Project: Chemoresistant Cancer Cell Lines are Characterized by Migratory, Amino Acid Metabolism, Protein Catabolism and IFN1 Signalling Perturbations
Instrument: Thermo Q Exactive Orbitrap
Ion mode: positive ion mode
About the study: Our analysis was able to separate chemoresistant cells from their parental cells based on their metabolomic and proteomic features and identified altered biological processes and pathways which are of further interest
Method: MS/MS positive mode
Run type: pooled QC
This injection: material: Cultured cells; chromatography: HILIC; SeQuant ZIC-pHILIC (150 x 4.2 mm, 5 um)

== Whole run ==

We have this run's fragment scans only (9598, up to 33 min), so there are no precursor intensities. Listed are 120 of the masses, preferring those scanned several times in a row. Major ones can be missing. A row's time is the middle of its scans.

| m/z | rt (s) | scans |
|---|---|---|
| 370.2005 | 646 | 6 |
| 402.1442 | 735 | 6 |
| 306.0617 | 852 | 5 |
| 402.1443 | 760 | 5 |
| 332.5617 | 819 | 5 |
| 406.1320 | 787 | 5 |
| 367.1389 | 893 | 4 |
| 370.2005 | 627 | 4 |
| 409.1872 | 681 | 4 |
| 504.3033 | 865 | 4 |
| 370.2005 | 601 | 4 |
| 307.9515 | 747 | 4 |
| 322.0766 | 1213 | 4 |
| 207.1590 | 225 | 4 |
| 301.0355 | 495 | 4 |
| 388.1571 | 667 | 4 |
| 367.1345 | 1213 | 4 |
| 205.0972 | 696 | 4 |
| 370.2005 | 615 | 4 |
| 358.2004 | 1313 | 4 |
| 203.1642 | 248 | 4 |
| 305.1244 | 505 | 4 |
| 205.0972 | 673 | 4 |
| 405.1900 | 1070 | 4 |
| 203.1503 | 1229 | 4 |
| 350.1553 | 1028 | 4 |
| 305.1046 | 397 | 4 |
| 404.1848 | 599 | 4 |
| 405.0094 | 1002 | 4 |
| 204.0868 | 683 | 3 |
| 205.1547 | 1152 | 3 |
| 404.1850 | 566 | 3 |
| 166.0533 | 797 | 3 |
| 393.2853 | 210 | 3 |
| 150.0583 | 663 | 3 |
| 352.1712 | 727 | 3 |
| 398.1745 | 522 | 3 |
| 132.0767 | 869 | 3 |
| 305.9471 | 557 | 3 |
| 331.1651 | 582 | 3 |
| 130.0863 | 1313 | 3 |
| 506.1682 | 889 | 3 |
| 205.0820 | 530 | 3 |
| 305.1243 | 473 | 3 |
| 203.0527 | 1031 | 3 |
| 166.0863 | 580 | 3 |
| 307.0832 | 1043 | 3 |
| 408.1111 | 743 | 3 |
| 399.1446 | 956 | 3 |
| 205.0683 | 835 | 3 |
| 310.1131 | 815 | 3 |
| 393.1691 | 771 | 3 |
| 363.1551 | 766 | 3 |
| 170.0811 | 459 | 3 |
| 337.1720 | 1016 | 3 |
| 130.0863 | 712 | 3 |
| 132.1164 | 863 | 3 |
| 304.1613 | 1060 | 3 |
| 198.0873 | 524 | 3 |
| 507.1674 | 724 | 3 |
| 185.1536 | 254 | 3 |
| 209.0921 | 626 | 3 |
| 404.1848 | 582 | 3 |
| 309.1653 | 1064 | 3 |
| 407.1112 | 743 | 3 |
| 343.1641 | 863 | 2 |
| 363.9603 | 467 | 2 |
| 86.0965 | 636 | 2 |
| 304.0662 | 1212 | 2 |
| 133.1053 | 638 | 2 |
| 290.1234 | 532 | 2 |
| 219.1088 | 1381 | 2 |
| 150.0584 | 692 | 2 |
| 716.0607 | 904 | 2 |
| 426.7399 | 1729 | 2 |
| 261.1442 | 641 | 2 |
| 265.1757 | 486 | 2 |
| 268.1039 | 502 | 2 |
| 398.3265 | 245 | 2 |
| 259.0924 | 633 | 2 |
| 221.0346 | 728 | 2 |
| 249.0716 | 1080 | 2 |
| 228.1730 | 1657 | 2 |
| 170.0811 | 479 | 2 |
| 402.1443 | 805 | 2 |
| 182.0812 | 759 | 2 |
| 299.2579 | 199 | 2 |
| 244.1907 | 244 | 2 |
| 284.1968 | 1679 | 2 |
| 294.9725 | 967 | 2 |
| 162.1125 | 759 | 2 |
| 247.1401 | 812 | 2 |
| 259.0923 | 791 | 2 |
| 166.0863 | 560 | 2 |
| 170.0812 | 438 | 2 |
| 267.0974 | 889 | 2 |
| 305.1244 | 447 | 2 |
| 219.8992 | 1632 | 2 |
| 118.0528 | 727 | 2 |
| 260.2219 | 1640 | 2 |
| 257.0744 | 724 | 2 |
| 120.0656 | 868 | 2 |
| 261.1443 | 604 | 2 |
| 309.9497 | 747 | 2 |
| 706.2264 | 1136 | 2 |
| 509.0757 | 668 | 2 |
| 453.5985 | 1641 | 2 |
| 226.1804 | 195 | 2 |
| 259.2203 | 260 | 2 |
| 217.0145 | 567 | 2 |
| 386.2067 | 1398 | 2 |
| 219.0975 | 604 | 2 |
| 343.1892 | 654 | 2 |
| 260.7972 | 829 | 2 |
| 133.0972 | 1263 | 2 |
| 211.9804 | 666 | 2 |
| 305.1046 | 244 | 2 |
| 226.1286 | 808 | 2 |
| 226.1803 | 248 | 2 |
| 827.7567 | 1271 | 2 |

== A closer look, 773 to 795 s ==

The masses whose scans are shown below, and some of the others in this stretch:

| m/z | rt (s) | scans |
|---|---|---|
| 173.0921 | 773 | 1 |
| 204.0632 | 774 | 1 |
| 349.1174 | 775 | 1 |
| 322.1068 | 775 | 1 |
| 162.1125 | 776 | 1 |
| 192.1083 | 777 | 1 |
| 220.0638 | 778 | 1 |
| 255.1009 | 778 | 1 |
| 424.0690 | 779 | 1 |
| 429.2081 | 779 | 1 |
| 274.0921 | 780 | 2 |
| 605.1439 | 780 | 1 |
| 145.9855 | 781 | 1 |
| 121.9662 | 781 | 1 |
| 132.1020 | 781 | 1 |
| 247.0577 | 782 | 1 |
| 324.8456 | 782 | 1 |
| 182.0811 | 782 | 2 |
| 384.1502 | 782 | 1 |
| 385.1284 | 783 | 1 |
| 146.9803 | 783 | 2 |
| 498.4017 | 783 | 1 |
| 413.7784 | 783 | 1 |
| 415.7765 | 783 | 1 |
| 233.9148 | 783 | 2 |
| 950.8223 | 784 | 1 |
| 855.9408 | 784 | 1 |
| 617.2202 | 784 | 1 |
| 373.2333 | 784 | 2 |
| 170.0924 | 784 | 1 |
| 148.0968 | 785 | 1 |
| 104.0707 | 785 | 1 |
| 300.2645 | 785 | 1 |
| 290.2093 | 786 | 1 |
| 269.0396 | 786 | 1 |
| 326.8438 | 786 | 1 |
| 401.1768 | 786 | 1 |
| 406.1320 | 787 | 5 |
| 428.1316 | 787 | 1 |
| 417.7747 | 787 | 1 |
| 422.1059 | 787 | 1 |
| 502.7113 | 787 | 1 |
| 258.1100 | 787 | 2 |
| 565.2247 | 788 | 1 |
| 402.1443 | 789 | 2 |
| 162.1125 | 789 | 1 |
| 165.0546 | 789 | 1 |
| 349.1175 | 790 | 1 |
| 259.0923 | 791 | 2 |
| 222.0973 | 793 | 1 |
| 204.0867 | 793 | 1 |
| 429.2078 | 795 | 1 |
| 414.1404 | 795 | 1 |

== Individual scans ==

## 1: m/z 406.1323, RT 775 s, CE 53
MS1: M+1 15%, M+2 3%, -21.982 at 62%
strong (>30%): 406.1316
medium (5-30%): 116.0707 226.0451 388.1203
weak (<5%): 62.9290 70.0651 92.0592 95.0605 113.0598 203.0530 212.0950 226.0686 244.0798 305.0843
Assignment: Likely Gal.beta.1-4GlcNAc, CC(=O)NC1C(O)OC(CO)C(OC2OC(CO)C(O)C(O)C2O)C1O or a close isomer (C14H25NO11, [M+Na]+).
Ranked candidates for C14H25NO11 [M+Na]+:
  0.26 Gal.beta.1-4GlcNAc, CC(=O)NC1C(O)OC(CO)C(OC2OC(CO)C(O)C(O)C2O)C1O
  0.14 beta-Galp-(1->6)-GlcNAcp, CC(=O)NC1C(O)OC(COC2OC(CO)C(O)C(O)C2O)C(O)C1O
  0.09 Glycan Lacto-N-biose, CC(=O)NC1C(O)OC(CO)C(O)C1OC1OC(CO)C(O)C(O)C1O
  0.06 beta-Galf-(1->4)-GlcpNAc, CC(=O)NC1C(O)OC(CO)C(OC2OC(C(O)CO)C(O)C2O)C1O
  0.05 CC(=O)NC1C(O)OC(COC2OC(C(O)CO)C(O)C2O)C(O)C1O
  0.40 other
Fragment ions:
  70.0651: C4H8N+
  113.0598: C6H9O2+
  116.0707: C5H10NO2+
  203.0530: C6H12NaO6+
  226.0686: C8H13NNaO5+
  244.0798: C8H15NNaO6+
  305.0843: C10H18NaO9+
  406.1316: C14H25NNaO11+ precursor

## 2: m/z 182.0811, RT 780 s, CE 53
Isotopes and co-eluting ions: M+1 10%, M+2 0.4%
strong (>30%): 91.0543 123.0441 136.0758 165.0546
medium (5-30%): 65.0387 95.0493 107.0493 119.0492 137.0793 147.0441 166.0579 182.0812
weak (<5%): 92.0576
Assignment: [M+H]+, C9H11NO3, NC(Cc1ccc(O)cc1)C(=O)O, Tyrosine [level 2]. Compound class: Organic acids and derivatives / Carboxylic acids and derivatives.
Fragment ions:
  65.0387: C5H5+
  91.0543: C7H7+ (loss of C2H5NO3)
  95.0493: C6H7O+ (loss of C3H5NO2)
  107.0493: C7H7O+ (loss of C2H5NO2)
  119.0492: C8H7O+ (loss of CH5NO2)
  123.0441: C7H7O2+ (loss of C2H5NO)
  136.0758: C8H10NO+ (loss of CH2O2)
  147.0441: C9H7O2+ (loss of H2O + NH3)
  165.0546: C9H9O3+ (loss of NH3)
  182.0812: C9H12NO3+ precursor

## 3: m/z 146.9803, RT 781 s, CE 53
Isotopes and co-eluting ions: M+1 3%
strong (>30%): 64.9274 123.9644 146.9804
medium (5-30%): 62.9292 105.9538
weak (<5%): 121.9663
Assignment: Reads as inorganic or metal-containing ion.

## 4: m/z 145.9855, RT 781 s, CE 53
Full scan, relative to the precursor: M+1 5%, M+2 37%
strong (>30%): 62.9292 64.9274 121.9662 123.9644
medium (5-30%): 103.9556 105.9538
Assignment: Reads as inorganic or metal-containing ion.

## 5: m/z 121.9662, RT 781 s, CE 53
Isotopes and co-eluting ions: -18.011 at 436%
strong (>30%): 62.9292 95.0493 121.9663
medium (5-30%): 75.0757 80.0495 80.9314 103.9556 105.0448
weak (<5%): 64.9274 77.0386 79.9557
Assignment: No confident formula. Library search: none.

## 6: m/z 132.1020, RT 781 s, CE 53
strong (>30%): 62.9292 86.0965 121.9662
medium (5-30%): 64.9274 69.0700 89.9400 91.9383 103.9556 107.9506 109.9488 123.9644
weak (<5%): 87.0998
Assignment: C6H14NO2+; most likely C6H13NO2 as [M+H]+. No structure assigned. Some main peaks are unassigned, so the spectrum may be mixed.

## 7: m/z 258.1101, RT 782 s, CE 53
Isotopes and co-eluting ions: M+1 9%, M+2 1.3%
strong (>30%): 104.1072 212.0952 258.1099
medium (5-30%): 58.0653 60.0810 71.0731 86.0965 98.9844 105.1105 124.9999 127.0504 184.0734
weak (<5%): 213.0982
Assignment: Composition C8H21NO6P+; not identified further. Class: Glycerophospholipids.
Fragment ions:
  58.0653: C3H8N+
  60.0810: C3H10N+
  86.0965: C5H12N+
  98.9844: H4O4P+
  104.1072: C5H14NO+
  124.9999: C2H6O4P+
  184.0734: C5H15NO4P+ (loss of C3H6O2)
  258.1099: C8H21NO6P+ precursor

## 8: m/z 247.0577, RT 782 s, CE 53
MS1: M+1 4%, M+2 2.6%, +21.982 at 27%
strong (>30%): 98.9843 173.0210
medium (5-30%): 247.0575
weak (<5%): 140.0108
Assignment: Likely glycero-3-phospho-(1'-glycerol), O=P(O)(OCC(O)CO)OCC(O)CO (C6H15O8P, [M+H]+).
Ranked candidates for C6H15O8P [M+H]+:
  0.72 glycero-3-phospho-(1'-glycerol), O=P(O)(OCC(O)CO)OCC(O)CO
  0.04 O=P(O)(OCC(O)CO)OC(CO)CO
  0.24 other
Fragment ions:
  98.9843: H4O4P+
  173.0210: C3H10O6P+ (loss of C3H6O2)
  247.0575: C6H16O8P+ precursor

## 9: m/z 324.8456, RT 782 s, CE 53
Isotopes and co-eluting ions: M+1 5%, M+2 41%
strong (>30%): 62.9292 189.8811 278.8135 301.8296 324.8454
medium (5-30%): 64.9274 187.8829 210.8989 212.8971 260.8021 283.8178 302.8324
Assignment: Reads as inorganic or metal-containing ion.

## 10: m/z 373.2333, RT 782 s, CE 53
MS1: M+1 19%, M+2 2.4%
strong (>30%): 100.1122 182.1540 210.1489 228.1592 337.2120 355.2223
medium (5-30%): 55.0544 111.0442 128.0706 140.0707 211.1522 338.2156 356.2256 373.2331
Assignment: Composition C18H33N2O6+; not identified further.
Fragment ions:
  55.0544: C4H7+
  100.1122: C6H14N+
  111.0442: C6H7O2+
  128.0706: C6H10NO2+
  140.0707: C7H10NO2+
  182.1540: C11H20NO+
  210.1489: C12H20NO2+
  228.1592: C12H22NO3+
  337.2120: C18H29N2O4+ (loss of 2 H2O)
  355.2223: C18H31N2O5+ (loss of H2O)
  373.2331: C18H33N2O6+ precursor

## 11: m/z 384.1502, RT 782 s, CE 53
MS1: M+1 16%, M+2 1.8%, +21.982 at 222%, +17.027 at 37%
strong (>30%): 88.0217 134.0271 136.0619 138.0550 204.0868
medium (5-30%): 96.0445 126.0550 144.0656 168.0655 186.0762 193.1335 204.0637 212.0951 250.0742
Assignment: Elutes with scan 1, and together they fit one molecule, C14H25NO11, as [M+Na]+ there and [M+H]+ here. So this ion is probably C14H26NO11+.

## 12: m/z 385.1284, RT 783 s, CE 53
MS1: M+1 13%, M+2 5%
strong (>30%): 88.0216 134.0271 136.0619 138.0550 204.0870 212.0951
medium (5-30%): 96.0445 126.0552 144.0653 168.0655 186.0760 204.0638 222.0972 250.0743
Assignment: [M+H]+ of C14H20N6O5S: S-adenosylhomocysteine, Nc1ncnc2c1ncn2C1OC(CSCCC(N)C(=O)O)C(O)C1O, or an isomer much like it. Class: 5'-deoxyribonucleosides.
Ranked candidates for C14H20N6O5S [M+H]+:
  0.50 S-adenosylhomocysteine, Nc1ncnc2c1ncn2C1OC(CSCCC(N)C(=O)O)C(O)C1O
  0.11 Nc1ccnc2c1nnn2C1OC(CSCCC(N)C(=O)O)C(O)C1O
  0.05 Nc1ncnc2c1ncn2C1OC(C(O)SCCC(N)C(=O)O)CC1O
  0.34 other
Fragment ions:
  88.0216: C3H6NS+
  96.0445: C5H6NO+
  126.0552: C6H8NO2+
  134.0271: C4H8NO2S+
  136.0619: C5H6N5+
  138.0550: C7H8NO2+
  144.0653: C6H10NO3+
  168.0655: C8H10NO3+
  186.0760: C8H12NO4+
  204.0638: C9H8N4O2+•
  204.0870: C8H14NO5+
  250.0743: C9H16NO5S+

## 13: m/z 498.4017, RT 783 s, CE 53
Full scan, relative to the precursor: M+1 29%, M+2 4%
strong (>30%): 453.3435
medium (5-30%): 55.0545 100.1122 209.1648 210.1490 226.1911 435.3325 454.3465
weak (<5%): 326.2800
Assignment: Neutral losses: C2H7N to 453.3435. By mass alone: 100.1122 C6H14N+, 55.0545 C4H7+. No confident formula. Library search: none.

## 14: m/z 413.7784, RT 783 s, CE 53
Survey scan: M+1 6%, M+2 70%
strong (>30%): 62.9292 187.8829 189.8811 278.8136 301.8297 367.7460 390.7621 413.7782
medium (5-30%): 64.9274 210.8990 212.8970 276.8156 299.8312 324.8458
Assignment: Reads as inorganic or metal-containing ion.

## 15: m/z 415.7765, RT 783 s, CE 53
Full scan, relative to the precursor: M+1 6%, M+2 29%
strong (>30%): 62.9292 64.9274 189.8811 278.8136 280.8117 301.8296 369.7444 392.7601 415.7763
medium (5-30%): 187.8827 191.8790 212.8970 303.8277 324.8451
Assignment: Reads as inorganic or metal-containing ion.

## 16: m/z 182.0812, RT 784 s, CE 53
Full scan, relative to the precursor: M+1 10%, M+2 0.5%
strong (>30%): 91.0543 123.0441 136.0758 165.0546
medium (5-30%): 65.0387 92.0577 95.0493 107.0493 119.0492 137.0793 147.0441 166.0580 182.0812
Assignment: Level 2: Tyrosine | C9H11NO3 | [M+H]+ | C(=O)(O)C(N)Cc1ccc(O)cc1. Belongs to Organic acids and derivatives > Carboxylic acids and derivatives.
Fragment ions:
  65.0387: C5H5+
  91.0543: C7H7+ (loss of C2H5NO3)
  95.0493: C6H7O+ (loss of C3H5NO2)
  107.0493: C7H7O+ (loss of C2H5NO2)
  119.0492: C8H7O+ (loss of CH5NO2)
  123.0441: C7H7O2+ (loss of C2H5NO)
  136.0758: C8H10NO+ (loss of CH2O2)
  147.0441: C9H7O2+ (loss of H2O + NH3)
  165.0546: C9H9O3+ (loss of NH3)
  182.0812: C9H12NO3+ precursor

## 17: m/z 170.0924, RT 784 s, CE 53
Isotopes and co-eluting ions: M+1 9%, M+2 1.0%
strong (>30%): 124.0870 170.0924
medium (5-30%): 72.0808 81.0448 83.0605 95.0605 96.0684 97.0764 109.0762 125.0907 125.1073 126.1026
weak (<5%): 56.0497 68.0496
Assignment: Neutral formula C7H11N3O2 ([M+H]+); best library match 1-Methyl-L-histidine, SMILES Cn1cnc(CC(N)C(=O)O)c1. Alternative with the same formula: alpha-Methylhistidine (CC(N)(Cc1c[nH]cn1)C(=O)O). Compound class: Carboxylic acids and derivatives.
Fragment ions:
  56.0497: C3H6N+
  68.0496: C4H6N+
  81.0448: C4H5N2+ (loss of C3H7NO2)
  83.0605: C4H7N2+ (loss of C3H5NO2)
  95.0605: C5H7N2+ (loss of C2H5NO2)
  97.0764: C5H9N2+ (loss of C2H3NO2)
  109.0762: C6H9N2+ (loss of CH3NO2)
  124.0870: C6H10N3+ (loss of CH2O2)
  170.0924: C7H12N3O2+ precursor

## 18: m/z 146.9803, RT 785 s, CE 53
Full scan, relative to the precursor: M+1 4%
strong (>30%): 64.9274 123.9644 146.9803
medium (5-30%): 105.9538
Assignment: Reads as inorganic or metal-containing ion.

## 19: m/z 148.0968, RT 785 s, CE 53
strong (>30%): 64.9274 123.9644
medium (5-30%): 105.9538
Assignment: Tentative composition C6H14NO3+. This spectrum alone may not be enough to confirm it. Some main peaks are unassigned, so the spectrum may be mixed. The spectrum may be mixed.

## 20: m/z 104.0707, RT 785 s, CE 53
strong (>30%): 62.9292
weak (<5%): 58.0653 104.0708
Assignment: Composition C4H10NO2+; not identified further. Some main peaks are unassigned, so the spectrum may be mixed. The spectrum may be mixed.

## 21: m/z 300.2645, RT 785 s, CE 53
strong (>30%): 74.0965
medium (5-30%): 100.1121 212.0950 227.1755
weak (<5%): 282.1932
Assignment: By mass alone: 100.1121 C6H14N+, 74.0965 C4H12N+. Tentative formulas, best first: C16H34N3O2+ 0.39. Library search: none. The spectrum may be mixed.

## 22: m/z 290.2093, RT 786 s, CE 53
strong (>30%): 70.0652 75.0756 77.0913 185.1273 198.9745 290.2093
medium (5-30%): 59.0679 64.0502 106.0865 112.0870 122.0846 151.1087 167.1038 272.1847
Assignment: By mass alone: 112.0870 C5H10N3+, 106.0865 C4H12NO2+, 70.0652 C4H8N+. No confident formula. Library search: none.

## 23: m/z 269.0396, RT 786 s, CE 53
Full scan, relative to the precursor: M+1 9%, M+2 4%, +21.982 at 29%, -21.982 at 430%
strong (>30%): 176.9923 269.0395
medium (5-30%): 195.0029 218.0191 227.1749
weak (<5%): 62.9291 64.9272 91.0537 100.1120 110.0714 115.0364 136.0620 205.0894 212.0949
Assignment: Appears at about the same time as scan 8, and the two masses fit one molecule, C6H15O8P, as [M+H]+ there and [M+Na]+ here. That would make the ion C6H15NaO8P+.
Ranked candidates for C6H15O8P [M+Na]+:
  0.23 glycero-3-phospho-(1'-glycerol), O=P(O)(OCC(O)CO)OCC(O)CO
  0.04 O=P(O)(OCC(O)CO)OC(CO)CO
  0.73 other
Fragment ions:
  115.0364: C3H8NaO3+
  176.9923: C3H7NaO5P+ (loss of C3H8O3)
  195.0029: C3H9NaO6P+ (loss of C3H6O2)
  269.0395: C6H15NaO8P+ precursor

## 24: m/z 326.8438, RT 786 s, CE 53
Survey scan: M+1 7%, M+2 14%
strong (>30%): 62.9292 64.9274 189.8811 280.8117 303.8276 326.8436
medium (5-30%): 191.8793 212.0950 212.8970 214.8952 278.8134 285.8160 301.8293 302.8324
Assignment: Reads as inorganic or metal-containing ion.

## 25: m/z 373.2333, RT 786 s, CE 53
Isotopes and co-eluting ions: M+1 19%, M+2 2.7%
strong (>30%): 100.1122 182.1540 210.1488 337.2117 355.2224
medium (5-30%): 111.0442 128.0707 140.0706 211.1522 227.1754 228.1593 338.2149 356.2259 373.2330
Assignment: Composition C18H33N2O6+; not identified further.
Fragment ions:
  100.1122: C6H14N+
  111.0442: C6H7O2+
  128.0707: C6H10NO2+
  140.0706: C7H10NO2+
  182.1540: C11H20NO+
  210.1488: C12H20NO2+
  227.1754: C12H23N2O2+
  228.1593: C12H22NO3+
  337.2117: C18H29N2O4+ (loss of 2 H2O)
  355.2224: C18H31N2O5+ (loss of H2O)
  373.2330: C18H33N2O6+ precursor

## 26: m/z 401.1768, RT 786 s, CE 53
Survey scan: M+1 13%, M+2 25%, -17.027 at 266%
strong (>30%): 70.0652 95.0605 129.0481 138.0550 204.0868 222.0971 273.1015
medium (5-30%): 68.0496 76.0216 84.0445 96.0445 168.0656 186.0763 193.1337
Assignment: Elutes with scan 1, and the two masses fit one molecule, C14H25NO11, as [M+Na]+ there and [M+NH4]+ here. Likely Gal.beta.1-4GlcNAc, CC(=O)NC1C(O)OC(CO)C(OC2OC(CO)C(O)C(O)C2O)C1O or a close isomer (C14H25NO11, [M+NH4]+).
Ranked candidates for C14H25NO11 [M+NH4]+:
  0.38 Gal.beta.1-4GlcNAc, CC(=O)NC1C(O)OC(CO)C(OC2OC(CO)C(O)C(O)C2O)C1O
  0.19 Glycan Lacto-N-biose, CC(=O)NC1C(O)OC(CO)C(O)C1OC1OC(CO)C(O)C(O)C1O
  0.05 beta-Galf-(1->4)-GlcpNAc, CC(=O)NC1C(O)OC(CO)C(OC2OC(C(O)CO)C(O)C2O)C1O
  0.05 CC(=O)NC1C(CO)OC(O)C(O)C1OC1OC(CO)C(O)C(O)C1O
  0.33 other
Fragment ions:
  68.0496: C4H6N+
  70.0652: C4H8N+
  84.0445: C4H6NO+
  95.0605: C5H7N2+
  96.0445: C5H6NO+
  138.0550: C7H8NO2+
  168.0656: C8H10NO3+
  186.0763: C8H12NO4+
  193.1337: C11H17N2O+
  204.0868: C8H14NO5+
  222.0971: C8H16NO6+

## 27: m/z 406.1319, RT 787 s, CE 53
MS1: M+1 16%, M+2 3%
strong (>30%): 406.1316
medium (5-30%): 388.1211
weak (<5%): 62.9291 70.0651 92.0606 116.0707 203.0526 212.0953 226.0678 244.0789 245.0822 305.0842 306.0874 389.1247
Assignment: [M+Na]+ of C14H25NO11; a weak lead is Gal.beta.1-4GlcNAc, CC(=O)NC1C(O)OC(CO)C(OC2OC(CO)C(O)C(O)C2O)C1O or something close to it. Class: Organooxygen compounds.
Ranked candidates for C14H25NO11 [M+Na]+:
  0.26 Gal.beta.1-4GlcNAc, CC(=O)NC1C(O)OC(CO)C(OC2OC(CO)C(O)C(O)C2O)C1O
  0.18 beta-Galp-(1->6)-GlcNAcp, CC(=O)NC1C(O)OC(COC2OC(CO)C(O)C(O)C2O)C(O)C1O
  0.08 beta-Galf-(1->4)-GlcpNAc, CC(=O)NC1C(O)OC(CO)C(OC2OC(C(O)CO)C(O)C2O)C1O
  0.06 CC(=O)NC1C(O)OC(COC2OC(C(O)CO)C(O)C2O)C(O)C1O
  0.06 Glycan Lacto-N-biose, CC(=O)NC1C(O)OC(CO)C(O)C1OC1OC(CO)C(O)C(O)C1O
  0.36 other
Fragment ions:
  70.0651: C4H8N+
  116.0707: C5H10NO2+
  203.0526: C6H12NaO6+
  226.0678: C8H13NNaO5+
  244.0789: C8H15NNaO6+
  305.0842: C10H18NaO9+
  388.1211: C14H23NNaO10+ (loss of H2O)
  406.1316: C14H25NNaO11+ precursor

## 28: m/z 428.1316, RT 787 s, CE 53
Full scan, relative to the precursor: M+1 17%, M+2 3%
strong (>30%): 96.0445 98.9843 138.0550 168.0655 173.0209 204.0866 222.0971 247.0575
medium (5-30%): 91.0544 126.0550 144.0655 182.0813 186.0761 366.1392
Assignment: Tentative formulas, best first: C15H27NO11P+ 0.68; C20H23NNaO8+ 0.26. Under C15H27NO11P+: fragments: 247.0575 C6H16O8P+, 222.0971 C8H16NO6+, 204.0866 C8H14NO5+, 186.0761 C8H12NO4+, 182.0813 C9H12NO3+, 173.0209 C3H10O6P+, 168.0655 C8H10NO3+, 144.0655 C6H10NO3+, 138.0550 C7H8NO2+, 126.0550 C6H8NO2+, 98.9843 H4O4P+, 96.0445 C5H6NO+, 91.0544 C7H7+. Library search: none.

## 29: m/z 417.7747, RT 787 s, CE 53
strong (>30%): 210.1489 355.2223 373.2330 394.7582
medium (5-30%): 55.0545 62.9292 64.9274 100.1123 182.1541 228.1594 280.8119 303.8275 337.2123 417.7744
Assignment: By mass alone: 100.1123 C6H14N+, 55.0545 C4H7+. No confident formula. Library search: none. The spectrum may be mixed.

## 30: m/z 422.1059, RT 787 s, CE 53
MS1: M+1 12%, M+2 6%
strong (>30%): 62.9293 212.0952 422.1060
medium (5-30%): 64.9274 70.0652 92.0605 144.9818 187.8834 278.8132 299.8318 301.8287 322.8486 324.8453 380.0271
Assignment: This mass peaks at the same time as that of scan 1, and the two masses fit one molecule, C14H25NO11, as [M+Na]+ there and [M+K]+ here. The ion is then C14H25KNO11+.

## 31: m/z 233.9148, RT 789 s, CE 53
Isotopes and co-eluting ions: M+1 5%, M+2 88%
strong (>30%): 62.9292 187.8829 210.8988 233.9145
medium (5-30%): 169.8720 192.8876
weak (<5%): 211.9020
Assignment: Reads as inorganic or metal-containing ion.

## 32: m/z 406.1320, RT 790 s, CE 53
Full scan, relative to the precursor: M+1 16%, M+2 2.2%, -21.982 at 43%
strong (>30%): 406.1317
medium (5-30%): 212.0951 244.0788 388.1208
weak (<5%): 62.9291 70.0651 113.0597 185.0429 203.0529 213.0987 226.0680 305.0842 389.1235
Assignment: Composition C14H25NNaO11+; not identified further. Class: Organooxygen compounds.
Fragment ions:
  70.0651: C4H8N+
  113.0597: C6H9O2+
  185.0429: C6H10NaO5+
  203.0529: C6H12NaO6+
  226.0680: C8H13NNaO5+
  244.0788: C8H15NNaO6+
  305.0842: C10H18NaO9+
  388.1208: C14H23NNaO10+ (loss of H2O)
  406.1317: C14H25NNaO11+ precursor

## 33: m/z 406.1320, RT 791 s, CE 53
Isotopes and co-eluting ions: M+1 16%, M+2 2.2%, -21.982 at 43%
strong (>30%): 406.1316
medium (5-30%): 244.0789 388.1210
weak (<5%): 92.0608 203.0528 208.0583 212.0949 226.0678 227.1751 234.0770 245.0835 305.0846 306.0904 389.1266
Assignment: [M+Na]+ of C14H25NO11; a weak lead is Gal.beta.1-4GlcNAc, CC(=O)NC1C(O)OC(CO)C(OC2OC(CO)C(O)C(O)C2O)C1O or something close to it. Class: Organooxygen compounds.
Ranked candidates for C14H25NO11 [M+Na]+:
  0.25 Gal.beta.1-4GlcNAc, CC(=O)NC1C(O)OC(CO)C(OC2OC(CO)C(O)C(O)C2O)C1O
  0.18 beta-Galp-(1->6)-GlcNAcp, CC(=O)NC1C(O)OC(COC2OC(CO)C(O)C(O)C2O)C(O)C1O
  0.08 beta-Galf-(1->4)-GlcpNAc, CC(=O)NC1C(O)OC(CO)C(OC2OC(C(O)CO)C(O)C2O)C1O
  0.06 CC(=O)NC1C(O)OC(COC2OC(C(O)CO)C(O)C2O)C(O)C1O
  0.06 Glycan Lacto-N-biose, CC(=O)NC1C(O)OC(CO)C(O)C1OC1OC(CO)C(O)C(O)C1O
  0.37 other
Fragment ions:
  203.0528: C6H12NaO6+
  208.0583: C8H11NNaO4+
  234.0770: C12H12NO4+
  244.0789: C8H15NNaO6+
  305.0846: C10H18NaO9+
  388.1210: C14H23NNaO10+ (loss of H2O)
  406.1316: C14H25NNaO11+ precursor

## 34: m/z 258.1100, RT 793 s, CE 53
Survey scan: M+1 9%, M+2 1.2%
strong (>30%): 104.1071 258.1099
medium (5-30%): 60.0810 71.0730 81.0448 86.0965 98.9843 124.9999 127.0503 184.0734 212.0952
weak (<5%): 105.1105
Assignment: Glycero-3-phosphocholine, C8H20NO6P, [M+H]+, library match (level 2). SMILES C[N+](C)(C)CCOP(=O)([O-])OCC(O)CO No standard was run, so an isomer is possible. Belongs to Glycerophospholipids.
Fragment ions:
  60.0810: C3H10N+
  86.0965: C5H12N+
  98.9843: H4O4P+
  104.1071: C5H14NO+
  124.9999: C2H6O4P+
  184.0734: C5H15NO4P+ (loss of C3H6O2)
  258.1099: C8H21NO6P+ precursor

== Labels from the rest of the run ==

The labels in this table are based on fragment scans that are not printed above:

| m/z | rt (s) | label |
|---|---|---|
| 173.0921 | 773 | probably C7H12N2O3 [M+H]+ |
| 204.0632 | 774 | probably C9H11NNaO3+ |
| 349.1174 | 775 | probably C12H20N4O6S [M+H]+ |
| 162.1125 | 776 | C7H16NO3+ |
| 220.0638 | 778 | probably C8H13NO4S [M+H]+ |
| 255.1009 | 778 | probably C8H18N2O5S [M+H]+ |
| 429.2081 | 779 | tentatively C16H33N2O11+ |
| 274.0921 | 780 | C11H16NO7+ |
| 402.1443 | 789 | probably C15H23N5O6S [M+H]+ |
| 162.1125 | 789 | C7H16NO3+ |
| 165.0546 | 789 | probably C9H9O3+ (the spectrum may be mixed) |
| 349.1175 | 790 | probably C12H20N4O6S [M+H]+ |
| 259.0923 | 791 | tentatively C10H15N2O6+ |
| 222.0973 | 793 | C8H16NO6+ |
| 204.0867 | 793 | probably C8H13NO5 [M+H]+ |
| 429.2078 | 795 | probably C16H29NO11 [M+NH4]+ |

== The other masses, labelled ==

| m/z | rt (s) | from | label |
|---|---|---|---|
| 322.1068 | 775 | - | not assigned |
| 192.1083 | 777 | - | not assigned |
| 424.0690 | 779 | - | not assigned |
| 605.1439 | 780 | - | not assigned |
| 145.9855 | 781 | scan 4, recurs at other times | probably an inorganic or metal-containing ion (perhaps background, or a peak's tail) |
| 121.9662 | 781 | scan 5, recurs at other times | not assigned (perhaps background, or a peak's tail) |
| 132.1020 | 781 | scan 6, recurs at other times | probably C6H13NO2 [M+H]+ (the spectrum may be mixed) (perhaps background, or a peak's tail) |
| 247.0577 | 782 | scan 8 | likely glycero-3-phospho-(1'-glycerol), C6H15O8P [M+H]+ |
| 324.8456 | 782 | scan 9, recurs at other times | probably an inorganic or metal-containing ion (perhaps background, or a peak's tail) |
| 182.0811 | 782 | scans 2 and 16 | putatively Tyrosine, C9H11NO3 [M+H]+ |
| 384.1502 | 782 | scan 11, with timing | probably [M+H]+ of the molecule that gives 401.1768 (likely Gal.beta.1-4GlcNAc or an isomer) |
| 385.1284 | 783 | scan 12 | S-adenosylhomocysteine or an isomer, C14H20N6O5S [M+H]+ |
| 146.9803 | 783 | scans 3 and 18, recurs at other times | probably an inorganic or metal-containing ion (perhaps background, or a peak's tail) |
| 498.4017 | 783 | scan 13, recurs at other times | not assigned (perhaps background, or a peak's tail) |
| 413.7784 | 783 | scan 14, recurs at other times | probably an inorganic or metal-containing ion (perhaps background, or a peak's tail) |
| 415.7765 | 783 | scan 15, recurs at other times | probably an inorganic or metal-containing ion (perhaps background, or a peak's tail) |
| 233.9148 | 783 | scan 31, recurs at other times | probably an inorganic or metal-containing ion (perhaps background, or a peak's tail) |
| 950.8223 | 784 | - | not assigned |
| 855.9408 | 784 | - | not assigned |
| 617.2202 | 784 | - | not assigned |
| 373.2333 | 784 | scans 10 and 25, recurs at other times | C18H33N2O6+ (perhaps background, or a peak's tail) |
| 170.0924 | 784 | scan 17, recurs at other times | putatively 1-Methyl-L-histidine or an isomer, C7H11N3O2 [M+H]+ (perhaps background, or a peak's tail) |
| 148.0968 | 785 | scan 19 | tentatively C6H14NO3+ (the spectrum may be mixed) |
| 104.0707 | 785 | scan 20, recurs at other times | probably C4H10NO2+ (the spectrum may be mixed) (perhaps background, or a peak's tail) |
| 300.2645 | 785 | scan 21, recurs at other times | not assigned (perhaps background, or a peak's tail) |
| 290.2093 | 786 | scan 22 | not assigned |
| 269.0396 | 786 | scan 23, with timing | probably [M+Na]+ of the molecule that gives 247.0577 (likely glycero-3-phospho-(1'-glycerol)) |
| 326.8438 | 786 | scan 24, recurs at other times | probably an inorganic or metal-containing ion (perhaps background, or a peak's tail) |
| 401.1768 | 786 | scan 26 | likely Gal.beta.1-4GlcNAc or an isomer, C14H25NO11 [M+NH4]+ |
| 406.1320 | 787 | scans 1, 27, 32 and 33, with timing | probably [M+Na]+ of the molecule that gives 401.1768 (likely Gal.beta.1-4GlcNAc or an isomer) |
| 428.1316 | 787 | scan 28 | not assigned |
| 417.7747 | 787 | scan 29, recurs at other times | not assigned (perhaps background, or a peak's tail) |
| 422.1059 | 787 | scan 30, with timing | probably [M+K]+ of the molecule that gives 401.1768 (likely Gal.beta.1-4GlcNAc or an isomer) |
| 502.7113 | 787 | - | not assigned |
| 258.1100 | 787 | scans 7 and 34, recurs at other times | putatively Glycero-3-phosphocholine, C8H20NO6P [M+H]+ (perhaps background, or a peak's tail) |
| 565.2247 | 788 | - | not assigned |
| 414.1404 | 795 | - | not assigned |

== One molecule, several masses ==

- At 782 s, 2 masses probably come from one molecule, likely glycero-3-phospho-(1'-glycerol) (C6H15O8P): 247.0577 [M+H]+ and 269.0396 [M+Na]+.
- At 786 s, 4 masses probably come from one molecule, likely Gal.beta.1-4GlcNAc or an isomer (C14H25NO11): 401.1768 [M+NH4]+, 384.1502 [M+H]+, 406.1320 [M+Na]+ and 422.1059 [M+K]+.